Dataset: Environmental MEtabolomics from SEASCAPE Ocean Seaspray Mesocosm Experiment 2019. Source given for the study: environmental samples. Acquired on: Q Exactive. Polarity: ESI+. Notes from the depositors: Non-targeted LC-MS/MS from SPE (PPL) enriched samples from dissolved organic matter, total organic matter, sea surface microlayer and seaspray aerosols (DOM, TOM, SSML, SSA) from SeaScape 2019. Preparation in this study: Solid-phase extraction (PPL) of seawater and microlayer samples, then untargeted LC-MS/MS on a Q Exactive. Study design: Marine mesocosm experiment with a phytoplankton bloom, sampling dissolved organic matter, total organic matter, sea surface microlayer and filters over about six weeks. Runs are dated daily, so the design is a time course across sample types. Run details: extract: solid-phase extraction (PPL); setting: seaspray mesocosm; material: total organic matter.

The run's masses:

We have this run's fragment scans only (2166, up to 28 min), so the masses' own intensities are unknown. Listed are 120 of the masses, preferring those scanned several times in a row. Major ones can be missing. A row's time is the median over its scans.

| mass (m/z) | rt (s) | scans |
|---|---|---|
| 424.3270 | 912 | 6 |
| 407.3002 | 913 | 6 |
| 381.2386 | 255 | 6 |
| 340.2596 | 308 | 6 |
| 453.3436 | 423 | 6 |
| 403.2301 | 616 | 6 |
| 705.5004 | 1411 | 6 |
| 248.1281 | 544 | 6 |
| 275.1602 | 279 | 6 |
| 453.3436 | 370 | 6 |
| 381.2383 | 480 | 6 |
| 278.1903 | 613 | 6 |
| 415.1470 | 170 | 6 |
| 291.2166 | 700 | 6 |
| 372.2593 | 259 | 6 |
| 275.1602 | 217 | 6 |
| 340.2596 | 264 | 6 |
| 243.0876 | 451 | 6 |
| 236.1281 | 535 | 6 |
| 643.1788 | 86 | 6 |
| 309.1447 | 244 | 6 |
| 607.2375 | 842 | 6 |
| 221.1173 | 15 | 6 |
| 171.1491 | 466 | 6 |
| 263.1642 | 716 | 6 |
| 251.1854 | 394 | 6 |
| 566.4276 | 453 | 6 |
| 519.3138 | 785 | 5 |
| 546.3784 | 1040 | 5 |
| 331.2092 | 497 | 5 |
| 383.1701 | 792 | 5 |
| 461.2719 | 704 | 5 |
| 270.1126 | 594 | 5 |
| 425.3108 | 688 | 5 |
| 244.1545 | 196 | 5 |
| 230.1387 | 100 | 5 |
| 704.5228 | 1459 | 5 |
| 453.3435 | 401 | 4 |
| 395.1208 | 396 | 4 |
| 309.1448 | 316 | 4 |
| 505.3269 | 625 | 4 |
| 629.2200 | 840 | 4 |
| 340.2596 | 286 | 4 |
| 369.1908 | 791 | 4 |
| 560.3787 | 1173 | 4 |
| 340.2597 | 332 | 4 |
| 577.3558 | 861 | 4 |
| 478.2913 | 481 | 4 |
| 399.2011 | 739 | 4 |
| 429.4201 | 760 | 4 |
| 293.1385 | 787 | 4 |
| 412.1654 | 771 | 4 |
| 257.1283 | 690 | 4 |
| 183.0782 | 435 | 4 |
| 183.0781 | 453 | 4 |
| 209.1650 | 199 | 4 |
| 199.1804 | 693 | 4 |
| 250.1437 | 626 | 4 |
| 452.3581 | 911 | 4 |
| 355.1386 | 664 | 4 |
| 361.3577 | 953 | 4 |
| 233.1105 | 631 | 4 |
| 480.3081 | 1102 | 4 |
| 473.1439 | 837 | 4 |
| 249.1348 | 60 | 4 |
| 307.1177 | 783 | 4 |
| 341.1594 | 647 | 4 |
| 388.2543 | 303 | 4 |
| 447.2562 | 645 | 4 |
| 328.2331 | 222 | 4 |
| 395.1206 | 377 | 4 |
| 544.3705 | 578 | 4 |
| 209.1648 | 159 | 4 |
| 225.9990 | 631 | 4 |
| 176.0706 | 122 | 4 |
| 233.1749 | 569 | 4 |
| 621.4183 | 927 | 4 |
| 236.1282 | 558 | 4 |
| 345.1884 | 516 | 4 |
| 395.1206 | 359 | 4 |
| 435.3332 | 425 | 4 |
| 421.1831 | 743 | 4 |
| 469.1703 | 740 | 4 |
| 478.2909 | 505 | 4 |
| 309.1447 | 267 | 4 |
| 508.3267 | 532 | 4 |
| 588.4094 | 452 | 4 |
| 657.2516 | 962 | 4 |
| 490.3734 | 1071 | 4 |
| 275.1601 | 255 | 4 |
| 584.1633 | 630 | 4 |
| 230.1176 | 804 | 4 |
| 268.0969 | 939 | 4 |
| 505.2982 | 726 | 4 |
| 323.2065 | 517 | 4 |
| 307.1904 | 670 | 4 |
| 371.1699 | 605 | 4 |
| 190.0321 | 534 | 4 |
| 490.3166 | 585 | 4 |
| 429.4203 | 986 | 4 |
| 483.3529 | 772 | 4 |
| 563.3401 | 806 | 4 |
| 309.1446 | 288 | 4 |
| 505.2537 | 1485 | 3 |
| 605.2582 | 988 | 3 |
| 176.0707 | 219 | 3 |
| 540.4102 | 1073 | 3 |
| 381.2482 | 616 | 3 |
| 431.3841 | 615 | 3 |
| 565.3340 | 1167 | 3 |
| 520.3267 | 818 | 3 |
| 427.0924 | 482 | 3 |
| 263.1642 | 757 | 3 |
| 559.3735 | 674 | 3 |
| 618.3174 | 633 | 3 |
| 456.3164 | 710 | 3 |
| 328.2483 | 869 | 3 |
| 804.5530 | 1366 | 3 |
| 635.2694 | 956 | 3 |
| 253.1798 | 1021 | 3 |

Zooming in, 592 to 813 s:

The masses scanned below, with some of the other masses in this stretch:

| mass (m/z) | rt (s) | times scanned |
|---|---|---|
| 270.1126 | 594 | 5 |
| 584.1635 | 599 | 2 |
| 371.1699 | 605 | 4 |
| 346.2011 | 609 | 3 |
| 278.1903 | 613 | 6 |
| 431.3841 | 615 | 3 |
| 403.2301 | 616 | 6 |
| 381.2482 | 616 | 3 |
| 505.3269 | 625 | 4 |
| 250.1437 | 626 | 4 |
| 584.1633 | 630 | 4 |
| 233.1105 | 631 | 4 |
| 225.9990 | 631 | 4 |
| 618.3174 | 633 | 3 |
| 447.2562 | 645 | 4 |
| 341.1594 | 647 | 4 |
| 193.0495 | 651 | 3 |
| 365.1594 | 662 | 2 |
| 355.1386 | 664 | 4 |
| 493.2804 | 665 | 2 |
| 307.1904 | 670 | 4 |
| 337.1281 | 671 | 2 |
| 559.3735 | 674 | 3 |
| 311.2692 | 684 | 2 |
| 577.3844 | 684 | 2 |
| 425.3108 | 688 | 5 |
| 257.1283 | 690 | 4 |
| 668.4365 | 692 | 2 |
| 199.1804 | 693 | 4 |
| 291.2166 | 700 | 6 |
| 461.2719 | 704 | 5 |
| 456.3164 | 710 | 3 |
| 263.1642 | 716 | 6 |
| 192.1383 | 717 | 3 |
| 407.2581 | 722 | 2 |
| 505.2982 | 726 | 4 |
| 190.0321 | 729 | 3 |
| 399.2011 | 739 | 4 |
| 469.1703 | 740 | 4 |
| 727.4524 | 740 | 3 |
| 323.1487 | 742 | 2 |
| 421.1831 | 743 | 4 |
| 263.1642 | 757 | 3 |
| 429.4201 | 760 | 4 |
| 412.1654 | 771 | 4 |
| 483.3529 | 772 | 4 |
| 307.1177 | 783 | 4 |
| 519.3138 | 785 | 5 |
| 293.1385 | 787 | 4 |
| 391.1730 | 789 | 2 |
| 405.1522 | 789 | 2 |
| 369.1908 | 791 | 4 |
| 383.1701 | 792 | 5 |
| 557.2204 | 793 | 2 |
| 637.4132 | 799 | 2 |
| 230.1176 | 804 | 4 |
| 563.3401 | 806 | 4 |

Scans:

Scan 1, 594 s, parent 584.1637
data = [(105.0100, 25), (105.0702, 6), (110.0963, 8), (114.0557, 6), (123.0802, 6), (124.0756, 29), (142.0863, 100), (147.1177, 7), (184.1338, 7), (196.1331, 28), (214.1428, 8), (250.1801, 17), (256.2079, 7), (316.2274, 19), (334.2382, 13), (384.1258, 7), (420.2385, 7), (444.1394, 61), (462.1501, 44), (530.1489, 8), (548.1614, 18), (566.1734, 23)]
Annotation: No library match. No formula scored well. Fragments with one fitting formula: 142.0863 C7H12NO2+, 124.0756 C7H10NO+, 123.0802 C8H11O+, 110.0963 C7H12N+, 105.0702 C8H9+.

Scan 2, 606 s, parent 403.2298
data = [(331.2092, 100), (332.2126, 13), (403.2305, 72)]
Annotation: Ion formula probably C18H36NaO8+.
Peaks: 331.2092: C15H32NaO6+ loss of C3H4O2; 403.2305: precursor

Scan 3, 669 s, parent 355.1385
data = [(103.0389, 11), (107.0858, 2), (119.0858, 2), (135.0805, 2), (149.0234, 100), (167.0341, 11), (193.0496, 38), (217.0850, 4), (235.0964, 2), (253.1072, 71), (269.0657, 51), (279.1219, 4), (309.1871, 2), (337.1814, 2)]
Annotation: Likely formula C17H22O8 ([M+H]+, ion C17H23O8+). Likely class: Benzene and substituted derivatives.
Peaks: 103.0389: C4H7O3+; 149.0234: C8H5O3+; 167.0341: C8H7O4+; 193.0496: C10H9O4+; 217.0850: C13H13O3+; 253.1072: C13H17O5+; 269.0657: C12H13O7+ loss of C5H10O

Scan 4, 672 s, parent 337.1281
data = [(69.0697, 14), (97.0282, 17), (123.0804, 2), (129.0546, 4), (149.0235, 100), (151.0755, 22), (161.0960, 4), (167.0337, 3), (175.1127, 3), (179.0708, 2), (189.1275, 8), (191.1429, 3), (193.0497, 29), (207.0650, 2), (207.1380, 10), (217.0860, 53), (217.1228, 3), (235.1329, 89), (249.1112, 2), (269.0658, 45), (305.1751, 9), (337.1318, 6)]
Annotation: Likely formula C17H20O7 ([M+H]+, ion C17H21O7+). Likely class: Benzene and substituted derivatives.
Peaks: 69.0697: C5H9+; 97.0282: C5H5O2+; 129.0546: C6H9O3+; 149.0235: C8H5O3+; 151.0755: C9H11O2+; 189.1275: C13H17O+; 193.0497: C10H9O4+; 207.1380: C13H19O2+; 217.0860: C13H13O3+; 235.1329: C14H19O3+; 269.0658: C12H13O7+ loss of C5H8; 337.1318: precursor

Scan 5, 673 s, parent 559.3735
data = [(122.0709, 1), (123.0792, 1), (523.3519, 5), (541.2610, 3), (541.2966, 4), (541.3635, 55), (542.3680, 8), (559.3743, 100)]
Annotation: Ion formula probably C32H51N2O6+.
Ranked candidates for C32H50N2O6 [M+H]+: 0.12 CC1CC(C)CC(C)C(O)C(C#N)=CC=CCC(C2CCCC2C(=O)N2CCOCC2)OC(=O)CC(O)C(C)C1; 0.04 CC1(C)CC(C(CC(=O)O)NC(=O)CON=C2C=C3CCC4C(CCC5(C)C4CCC5(C)O)C3(C)CC2)CCO1; 0.84 other
Peaks: 523.3519: C32H47N2O4+ loss of 2 H2O; 541.3635: C32H49N2O5+ loss of H2O; 559.3743: precursor

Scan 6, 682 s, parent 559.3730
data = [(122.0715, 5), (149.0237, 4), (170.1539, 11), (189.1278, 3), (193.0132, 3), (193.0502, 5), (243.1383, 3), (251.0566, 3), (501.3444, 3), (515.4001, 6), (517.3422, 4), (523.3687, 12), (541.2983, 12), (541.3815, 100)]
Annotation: Ion formula probably C32H51N2O6+. This scan alone may not settle the call.

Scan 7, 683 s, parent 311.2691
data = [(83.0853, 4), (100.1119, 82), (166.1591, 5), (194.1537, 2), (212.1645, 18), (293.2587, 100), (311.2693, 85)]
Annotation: [M+H]+ of C18H34N2O2; best candidate, uncertain: 1,8-diazacycloicosane-9,20-dione, O=C1CCCCCCCCCCC(=O)NCCCCCCN1.
Ranked candidates for C18H34N2O2 [M+H]+: 0.52 1,8-diazacycloicosane-9,20-dione, O=C1CCCCCCCCCCC(=O)NCCCCCCN1; 0.48 other
Peaks: 100.1119: C6H14N+; 166.1591: C11H20N+; 212.1645: C12H22NO2+ loss of C6H13N; 293.2587: C18H33N2O+ loss of H2O; 311.2693: precursor

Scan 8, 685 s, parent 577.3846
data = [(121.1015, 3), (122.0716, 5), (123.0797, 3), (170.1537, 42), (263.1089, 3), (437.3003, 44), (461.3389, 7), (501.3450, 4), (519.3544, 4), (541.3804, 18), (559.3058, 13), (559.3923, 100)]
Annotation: Ion formula probably C32H53N2O7+. This ion alone may not settle the call.

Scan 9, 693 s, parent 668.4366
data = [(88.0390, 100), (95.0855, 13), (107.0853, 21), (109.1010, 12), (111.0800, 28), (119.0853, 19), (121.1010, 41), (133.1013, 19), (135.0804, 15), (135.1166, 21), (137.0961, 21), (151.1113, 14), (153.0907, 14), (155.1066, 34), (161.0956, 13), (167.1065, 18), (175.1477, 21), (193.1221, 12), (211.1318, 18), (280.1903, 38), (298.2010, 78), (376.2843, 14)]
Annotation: Ion formula probably C36H62NO10+.
Peaks: 88.0390: C3H6NO2+; 95.0855: C7H11+; 107.0853: C8H11+; 109.1010: C8H13+; 111.0800: C7H11O+; 119.0853: C9H11+; 121.1010: C9H13+; 133.1013: C10H13+; 135.0804: C9H11O+; 135.1166: C10H15+; 137.0961: C9H13O+; 151.1113: C10H15O+; 153.0907: C9H13O2+; 155.1066: C9H15O2+; 161.0956: C11H13O+; 167.1065: C10H15O2+; 175.1477: C13H19+; 193.1221: C12H17O2+; 280.1903: C16H26NO3+; 298.2010: C16H28NO4+; 376.2843: C23H38NO3+

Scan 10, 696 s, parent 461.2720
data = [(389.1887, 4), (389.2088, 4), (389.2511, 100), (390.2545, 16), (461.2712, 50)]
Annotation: Likely formula C21H42O9 ([M+Na]+, ion C21H42NaO9+).
Ranked candidates for C21H42O9 [M+Na]+: 0.24 CC(O)COC(C)COC(C)COC(C)COC(C)COC(C)COCCC(=O)O; 0.11 CC(O)COC(C)COC(C)COC(C)COC(C)COC(C)COC(C)C(=O)O (in silico); 0.65 other
Peaks: 389.2511: C18H38NaO7+ loss of C3H4O2; 461.2712: precursor

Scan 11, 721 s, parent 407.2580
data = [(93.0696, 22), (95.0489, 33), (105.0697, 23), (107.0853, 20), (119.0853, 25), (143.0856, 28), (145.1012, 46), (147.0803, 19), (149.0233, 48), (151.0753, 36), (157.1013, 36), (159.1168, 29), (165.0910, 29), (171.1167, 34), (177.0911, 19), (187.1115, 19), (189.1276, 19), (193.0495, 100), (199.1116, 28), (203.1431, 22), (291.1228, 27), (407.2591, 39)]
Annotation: Ion formula probably C27H35O3+. This scan alone may not settle the call.
Peaks: 93.0696: C7H9+; 95.0489: C6H7O+; 105.0697: C8H9+; 107.0853: C8H11+; 119.0853: C9H11+; 143.0856: C11H11+; 145.1012: C11H13+; 147.0803: C10H11O+; 149.0233: C8H5O3+; 151.0753: C9H11O2+; 157.1013: C12H13+; 159.1168: C12H15+; 165.0910: C10H13O2+; 171.1167: C13H15+; 177.0911: C11H13O2+; 187.1115: C13H15O+; 189.1276: C13H17O+; 199.1116: C14H15O+; 203.1431: C14H19O+; 407.2591: precursor

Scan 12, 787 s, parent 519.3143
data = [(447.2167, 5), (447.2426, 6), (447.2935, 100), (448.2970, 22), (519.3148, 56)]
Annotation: Likely formula C24H48O10 ([M+Na]+, ion C24H48NaO10+). Likely class: Carboxylic acids and derivatives.
Ranked candidates for C24H48O10 [M+Na]+: 0.22 CC(O)COC(C)COC(C)COC(C)COC(C)COC(C)COC(C)COCCC(=O)O; 0.04 CC(O)COC(C)COC(C)COC(C)COC(C)COC(C)COC(C)COC(C)C(=O)O (in silico); 0.03 CCCCCCCOCCOCCOCCOCCOCCOCCOCCOCCC(=O)O; 0.03 CC(CO)OCC(C)OCC(C)OCC(C)OCC(C)OCC(C)OCC(C)OCCC(=O)O (in silico); 0.68 other
Peaks: 447.2935: C21H44NaO8+ loss of C3H4O2; 519.3148: precursor

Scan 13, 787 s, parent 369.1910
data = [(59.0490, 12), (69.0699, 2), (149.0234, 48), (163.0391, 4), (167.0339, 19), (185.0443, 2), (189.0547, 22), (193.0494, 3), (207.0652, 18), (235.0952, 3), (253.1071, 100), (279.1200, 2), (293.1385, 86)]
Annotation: Likely formula C19H28O7 ([M+H]+, ion C19H29O7+).
Peaks: 59.0490: C3H7O+; 149.0234: C8H5O3+; 163.0391: C9H7O3+; 167.0339: C8H7O4+; 189.0547: C11H9O3+; 207.0652: C11H11O4+; 253.1071: C13H17O5+; 293.1385: C16H21O5+ loss of C3H8O2

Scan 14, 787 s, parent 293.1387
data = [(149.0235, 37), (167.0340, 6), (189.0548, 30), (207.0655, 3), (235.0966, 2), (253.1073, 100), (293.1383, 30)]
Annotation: Ion formula probably C16H21O5+.
Peaks: 149.0235: C8H5O3+; 167.0340: C8H7O4+; 189.0548: C11H9O3+; 253.1073: C13H17O5+ loss of C3H4; 293.1383: precursor

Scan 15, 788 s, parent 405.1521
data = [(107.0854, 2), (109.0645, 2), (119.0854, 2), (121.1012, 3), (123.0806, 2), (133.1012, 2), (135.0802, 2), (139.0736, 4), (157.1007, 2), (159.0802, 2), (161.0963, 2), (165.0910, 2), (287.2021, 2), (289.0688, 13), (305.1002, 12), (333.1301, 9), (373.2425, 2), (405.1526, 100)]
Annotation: Likely formula C19H26O8 ([M+Na]+, ion C19H26NaO8+).
Peaks: 107.0854: C8H11+; 109.0645: C7H9O+; 119.0854: C9H11+; 121.1012: C9H13+; 123.0806: C8H11O+; 133.1012: C10H13+; 135.0802: C9H11O+; 139.0736: C6H12NaO2+; 157.1007: C12H13+; 159.0802: C11H11O+; 161.0963: C11H13O+; 165.0910: C10H13O2+; 289.0688: C13H14NaO6+; 305.1002: C14H18NaO6+; 333.1301: C16H22NaO6+ loss of C3H4O2; 405.1526: precursor

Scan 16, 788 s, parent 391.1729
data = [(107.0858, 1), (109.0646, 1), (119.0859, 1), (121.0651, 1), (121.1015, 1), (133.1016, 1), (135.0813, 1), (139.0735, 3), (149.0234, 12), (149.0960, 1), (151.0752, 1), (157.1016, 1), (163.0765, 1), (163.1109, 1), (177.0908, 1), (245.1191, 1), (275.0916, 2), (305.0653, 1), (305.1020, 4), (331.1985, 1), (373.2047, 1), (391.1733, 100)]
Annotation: Appears at about the same time as scan 13, and together they fit one molecule, C19H28O7, as [M+H]+ there and [M+Na]+ here. The ion is then C19H28NaO7+.
Peaks: 107.0858: C8H11+; 109.0646: C7H9O+; 119.0859: C9H11+; 121.0651: C8H9O+; 121.1015: C9H13+; 133.1016: C10H13+; 135.0813: C9H11O+; 139.0735: C6H12NaO2+; 149.0234: C8H5O3+; 149.0960: C10H13O+; 151.0752: C9H11O2+; 157.1016: C12H13+; 163.1109: C11H15O+; 177.0908: C11H13O2+; 391.1733: precursor

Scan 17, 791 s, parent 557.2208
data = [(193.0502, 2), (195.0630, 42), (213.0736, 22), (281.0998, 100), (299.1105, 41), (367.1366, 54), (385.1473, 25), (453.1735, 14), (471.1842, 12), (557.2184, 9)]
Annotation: Likely CC(O)CC(=O)OC(C)CC(=O)OC(C)CC(=O)OC(C)CC(=O)OC(C)CC(=O)OC(C)CC(=O)O (C24H38O13, [M+Na]+). Likely class: Carboxylic acids and derivatives.
Ranked candidates for C24H38O13 [M+Na]+: 0.79 CC(O)CC(=O)OC(C)CC(=O)OC(C)CC(=O)OC(C)CC(=O)OC(C)CC(=O)OC(C)CC(=O)O; 0.21 other
Peaks: 195.0630: C8H12NaO4+; 213.0736: C8H14NaO5+; 281.0998: C12H18NaO6+; 299.1105: C12H20NaO7+; 367.1366: C16H24NaO8+; 385.1473: C16H26NaO9+; 453.1735: C20H30NaO10+; 471.1842: C20H32NaO11+ loss of C4H6O2; 557.2184: precursor

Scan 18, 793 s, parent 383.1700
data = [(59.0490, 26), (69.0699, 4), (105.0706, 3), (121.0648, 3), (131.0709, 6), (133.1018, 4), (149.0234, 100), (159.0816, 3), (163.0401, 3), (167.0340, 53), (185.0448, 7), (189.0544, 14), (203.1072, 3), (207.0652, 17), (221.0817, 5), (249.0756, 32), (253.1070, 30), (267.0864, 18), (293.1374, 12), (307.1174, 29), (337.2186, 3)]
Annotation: Elutes with scan 15, and the two masses fit one molecule, C19H26O8, as [M+Na]+ there and [M+H]+ here. The ion is then C19H27O8+.
Peaks: 59.0490: C3H7O+; 131.0709: C6H11O3+; 149.0234: C8H5O3+; 167.0340: C8H7O4+; 185.0448: C8H9O5+; 189.0544: C11H9O3+; 207.0652: C11H11O4+; 221.0817: C12H13O4+; 249.0756: C13H13O5+; 253.1070: C13H17O5+; 267.0864: C13H15O6+; 307.1174: C16H19O6+ loss of C3H8O2

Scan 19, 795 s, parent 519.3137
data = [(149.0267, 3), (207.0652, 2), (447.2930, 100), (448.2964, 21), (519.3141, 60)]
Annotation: Likely formula C24H48O10 ([M+Na]+, ion C24H48NaO10+). Likely class: Carboxylic acids and derivatives.
Ranked candidates for C24H48O10 [M+Na]+: 0.22 CC(O)COC(C)COC(C)COC(C)COC(C)COC(C)COC(C)COCCC(=O)O; 0.04 CC(O)COC(C)COC(C)COC(C)COC(C)COC(C)COC(C)COC(C)C(=O)O (in silico); 0.03 CCCCCCCOCCOCCOCCOCCOCCOCCOCCOCCC(=O)O; 0.03 CC(CO)OCC(C)OCC(C)OCC(C)OCC(C)OCC(C)OCC(C)OCCC(=O)O (in silico); 0.68 other
Peaks: 447.2930: C21H44NaO8+ loss of C3H4O2; 519.3141: precursor

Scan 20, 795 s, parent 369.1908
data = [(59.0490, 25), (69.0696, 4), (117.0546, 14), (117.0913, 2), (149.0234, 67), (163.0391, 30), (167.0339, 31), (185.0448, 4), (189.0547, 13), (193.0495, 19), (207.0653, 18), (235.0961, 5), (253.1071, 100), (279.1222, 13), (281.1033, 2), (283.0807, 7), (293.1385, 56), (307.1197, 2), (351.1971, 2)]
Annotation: Likely formula C19H28O7 ([M+H]+, ion C19H29O7+).
Peaks: 59.0490: C3H7O+; 117.0546: C5H9O3+; 149.0234: C8H5O3+; 163.0391: C9H7O3+; 167.0339: C8H7O4+; 185.0448: C8H9O5+; 189.0547: C11H9O3+; 193.0495: C10H9O4+; 207.0653: C11H11O4+; 235.0961: C13H15O4+; 253.1071: C13H17O5+; 279.1222: C15H19O5+ loss of C4H10O2; 283.0807: C13H15O7+ loss of C6H14; 293.1385: C16H21O5+ loss of C3H8O2

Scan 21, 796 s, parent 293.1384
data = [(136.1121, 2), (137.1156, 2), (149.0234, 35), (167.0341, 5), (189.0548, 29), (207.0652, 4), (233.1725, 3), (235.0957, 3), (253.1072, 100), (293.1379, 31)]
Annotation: Ion formula probably C16H21O5+.
Peaks: 149.0234: C8H5O3+; 167.0341: C8H7O4+; 189.0548: C11H9O3+; 253.1072: C13H17O5+ loss of C3H4; 293.1379: precursor

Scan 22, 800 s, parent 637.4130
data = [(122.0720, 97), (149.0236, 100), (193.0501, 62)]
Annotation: Tentatively CC(O)COC(C)COC(C)COC(COCC(C)OCC(C)OC(C)CO)COCC(C)OCC(C)OC(C)CO or a related isomer (C30H62O12, [M+Na]+). This ion alone may not settle the call.
Peaks: 122.0720: C8H10O+•; 149.0236: C8H5O3+; 193.0501: C10H9O4+

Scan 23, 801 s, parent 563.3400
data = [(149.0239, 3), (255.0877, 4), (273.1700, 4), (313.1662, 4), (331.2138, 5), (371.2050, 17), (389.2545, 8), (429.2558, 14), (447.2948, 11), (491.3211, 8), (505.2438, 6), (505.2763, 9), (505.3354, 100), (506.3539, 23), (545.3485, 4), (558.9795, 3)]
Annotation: Likely formula C26H52O11 ([M+Na]+, ion C26H52NaO11+).
Ranked candidates for C26H52O11 [M+Na]+: 0.09 CC(O)COC(C)COC(C)COC(C)COC(C)COC(C)COC(C)COC(C)COCC(=O)O (in silico); 0.06 CC(CO)OCC(C)OCC(C)OCC(C)OCC(C)OCC(C)OCC(C)OCC(C)OCC(=O)O (in silico); 0.85 other
Peaks: 371.2050: C17H32NaO7+; 389.2545: C20H37O7+; 447.2948: C23H43O8+; 491.3211: C25H47O9+; 505.3354: C24H50NaO9+ loss of C2H2O2

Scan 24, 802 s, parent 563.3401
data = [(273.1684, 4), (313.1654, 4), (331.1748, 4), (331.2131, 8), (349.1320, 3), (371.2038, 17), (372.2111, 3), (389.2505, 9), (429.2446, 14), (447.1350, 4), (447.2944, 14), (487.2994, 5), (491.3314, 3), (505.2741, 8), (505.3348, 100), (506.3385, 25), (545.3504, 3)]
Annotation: Likely formula C26H52O11 ([M+Na]+, ion C26H52NaO11+).
Ranked candidates for C26H52O11 [M+Na]+: 0.09 CC(O)COC(C)COC(C)COC(C)COC(C)COC(C)COC(C)COC(C)COCC(=O)O (in silico); 0.06 CC(CO)OCC(C)OCC(C)OCC(C)OCC(C)OCC(C)OCC(C)OCC(C)OCC(=O)O (in silico); 0.85 other
Peaks: 371.2038: C17H32NaO7+; 389.2505: C18H38NaO7+; 429.2446: C20H38NaO8+; 447.2944: C23H43O8+; 505.3348: C24H50NaO9+ loss of C2H2O2

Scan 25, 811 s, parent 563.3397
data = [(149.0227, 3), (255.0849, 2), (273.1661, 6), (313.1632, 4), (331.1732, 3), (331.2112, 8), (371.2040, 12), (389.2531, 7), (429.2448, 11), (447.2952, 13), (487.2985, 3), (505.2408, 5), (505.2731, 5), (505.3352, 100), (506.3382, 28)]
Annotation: Likely formula C26H52O11 ([M+Na]+, ion C26H52NaO11+).
Ranked candidates for C26H52O11 [M+Na]+: 0.09 CC(O)COC(C)COC(C)COC(C)COC(C)COC(C)COC(C)COC(C)COCC(=O)O (in silico); 0.06 CC(CO)OCC(C)OCC(C)OCC(C)OCC(C)OCC(C)OCC(C)OCC(C)OCC(=O)O (in silico); 0.85 other
Peaks: 313.1632: C14H26NaO6+; 331.2112: C17H31O6+; 371.2040: C17H32NaO7+; 389.2531: C20H37O7+; 429.2448: C20H38NaO8+; 447.2952: C23H43O8+; 505.3352: C24H50NaO9+ loss of C2H2O2

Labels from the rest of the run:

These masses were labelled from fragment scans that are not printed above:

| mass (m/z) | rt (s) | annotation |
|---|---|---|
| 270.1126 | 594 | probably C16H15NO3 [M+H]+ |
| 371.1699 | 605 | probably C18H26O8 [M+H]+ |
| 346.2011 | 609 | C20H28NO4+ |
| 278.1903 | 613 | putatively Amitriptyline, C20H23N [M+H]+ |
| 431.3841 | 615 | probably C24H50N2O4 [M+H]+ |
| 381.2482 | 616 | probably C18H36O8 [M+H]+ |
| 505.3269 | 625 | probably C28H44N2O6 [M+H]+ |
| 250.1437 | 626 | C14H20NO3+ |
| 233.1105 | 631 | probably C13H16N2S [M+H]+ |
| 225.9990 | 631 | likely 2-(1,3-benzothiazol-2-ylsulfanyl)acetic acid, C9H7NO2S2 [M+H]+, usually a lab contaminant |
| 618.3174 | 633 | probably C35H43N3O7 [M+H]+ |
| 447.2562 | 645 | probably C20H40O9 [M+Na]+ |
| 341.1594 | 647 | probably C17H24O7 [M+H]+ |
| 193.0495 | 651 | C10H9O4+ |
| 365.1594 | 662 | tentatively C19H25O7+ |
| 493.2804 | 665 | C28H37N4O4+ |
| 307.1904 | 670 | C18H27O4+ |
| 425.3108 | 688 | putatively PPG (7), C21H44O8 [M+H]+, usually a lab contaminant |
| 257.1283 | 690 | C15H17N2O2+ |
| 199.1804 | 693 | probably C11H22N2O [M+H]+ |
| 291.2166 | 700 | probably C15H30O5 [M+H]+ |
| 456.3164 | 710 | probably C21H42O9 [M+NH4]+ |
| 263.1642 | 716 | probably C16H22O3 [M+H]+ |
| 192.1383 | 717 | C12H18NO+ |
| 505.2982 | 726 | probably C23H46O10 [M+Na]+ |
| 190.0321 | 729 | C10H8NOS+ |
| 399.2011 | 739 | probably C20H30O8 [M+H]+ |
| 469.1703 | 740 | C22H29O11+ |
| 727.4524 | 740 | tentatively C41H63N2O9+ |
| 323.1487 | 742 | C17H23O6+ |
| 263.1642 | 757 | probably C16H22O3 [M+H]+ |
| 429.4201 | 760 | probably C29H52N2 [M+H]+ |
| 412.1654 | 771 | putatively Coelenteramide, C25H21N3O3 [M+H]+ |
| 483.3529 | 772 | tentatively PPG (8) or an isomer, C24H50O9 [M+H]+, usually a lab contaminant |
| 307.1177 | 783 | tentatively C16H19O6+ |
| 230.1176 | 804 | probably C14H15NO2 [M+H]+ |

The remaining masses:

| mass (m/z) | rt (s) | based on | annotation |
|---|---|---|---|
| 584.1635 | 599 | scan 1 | unknown |
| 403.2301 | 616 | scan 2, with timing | probably [M+Na]+ of the molecule that gives 381.2482 (C18H36O8) |
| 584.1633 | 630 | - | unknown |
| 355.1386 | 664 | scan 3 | probably C17H22O8 [M+H]+ |
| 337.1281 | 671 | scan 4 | probably C17H20O7 [M+H]+ |
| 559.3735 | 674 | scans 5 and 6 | tentatively C32H51N2O6+ |
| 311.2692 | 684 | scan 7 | tentatively 1,8-diazacycloicosane-9,20-dione, C18H34N2O2 [M+H]+, usually a lab contaminant |
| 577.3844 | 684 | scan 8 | tentatively C32H53N2O7+ |
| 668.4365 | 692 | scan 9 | tentatively C36H62NO10+ |
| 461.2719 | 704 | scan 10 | probably C21H42O9 [M+Na]+ |
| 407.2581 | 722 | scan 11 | tentatively C27H35O3+ |
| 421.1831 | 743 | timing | probably [M+Na]+ of the molecule that gives 399.2011 (C20H30O8) |
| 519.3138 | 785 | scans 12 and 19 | probably C24H48O10 [M+Na]+ |
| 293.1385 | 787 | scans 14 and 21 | tentatively C16H21O5+ |
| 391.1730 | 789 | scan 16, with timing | probably [M+Na]+ of the molecule that gives 369.1908 (C19H28O7) |
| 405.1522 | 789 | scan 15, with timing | probably [M+Na]+ of the molecule that gives 383.1701 (C19H26O8) |
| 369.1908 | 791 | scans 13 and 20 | probably C19H28O7 [M+H]+ |
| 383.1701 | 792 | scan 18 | probably C19H26O8 [M+H]+ |
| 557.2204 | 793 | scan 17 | likely CC(O)CC(=O)OC(C)CC(=O)OC(C)CC(=O)OC(C)CC(=O)OC(C)CC(=O)OC(C)CC(=O)O, C24H38O13 [M+Na]+, usually a lab contaminant |
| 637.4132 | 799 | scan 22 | tentatively CC(O)COC(C)COC(C)COC(COCC(C)OCC(C)OC(C)CO)COCC(C)OCC(C)OC(C)CO or an isomer, C30H62O12 [M+Na]+, usually a lab contaminant |
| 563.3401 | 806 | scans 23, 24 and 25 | probably C26H52O11 [M+Na]+ |

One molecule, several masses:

- At 616 s, 2 masses probably come from one molecule, C18H36O8: 381.2482 [M+H]+ and 403.2301 [M+Na]+.
- At 739 s, 2 masses probably come from one molecule, C20H30O8: 399.2011 [M+H]+ and 421.1831 [M+Na]+.
- At 791 s, 2 masses probably come from one molecule, C19H28O7: 369.1908 [M+H]+ and 391.1730 [M+Na]+.
- At 792 s, 2 masses probably come from one molecule, C19H26O8: 383.1701 [M+H]+ and 405.1522 [M+Na]+.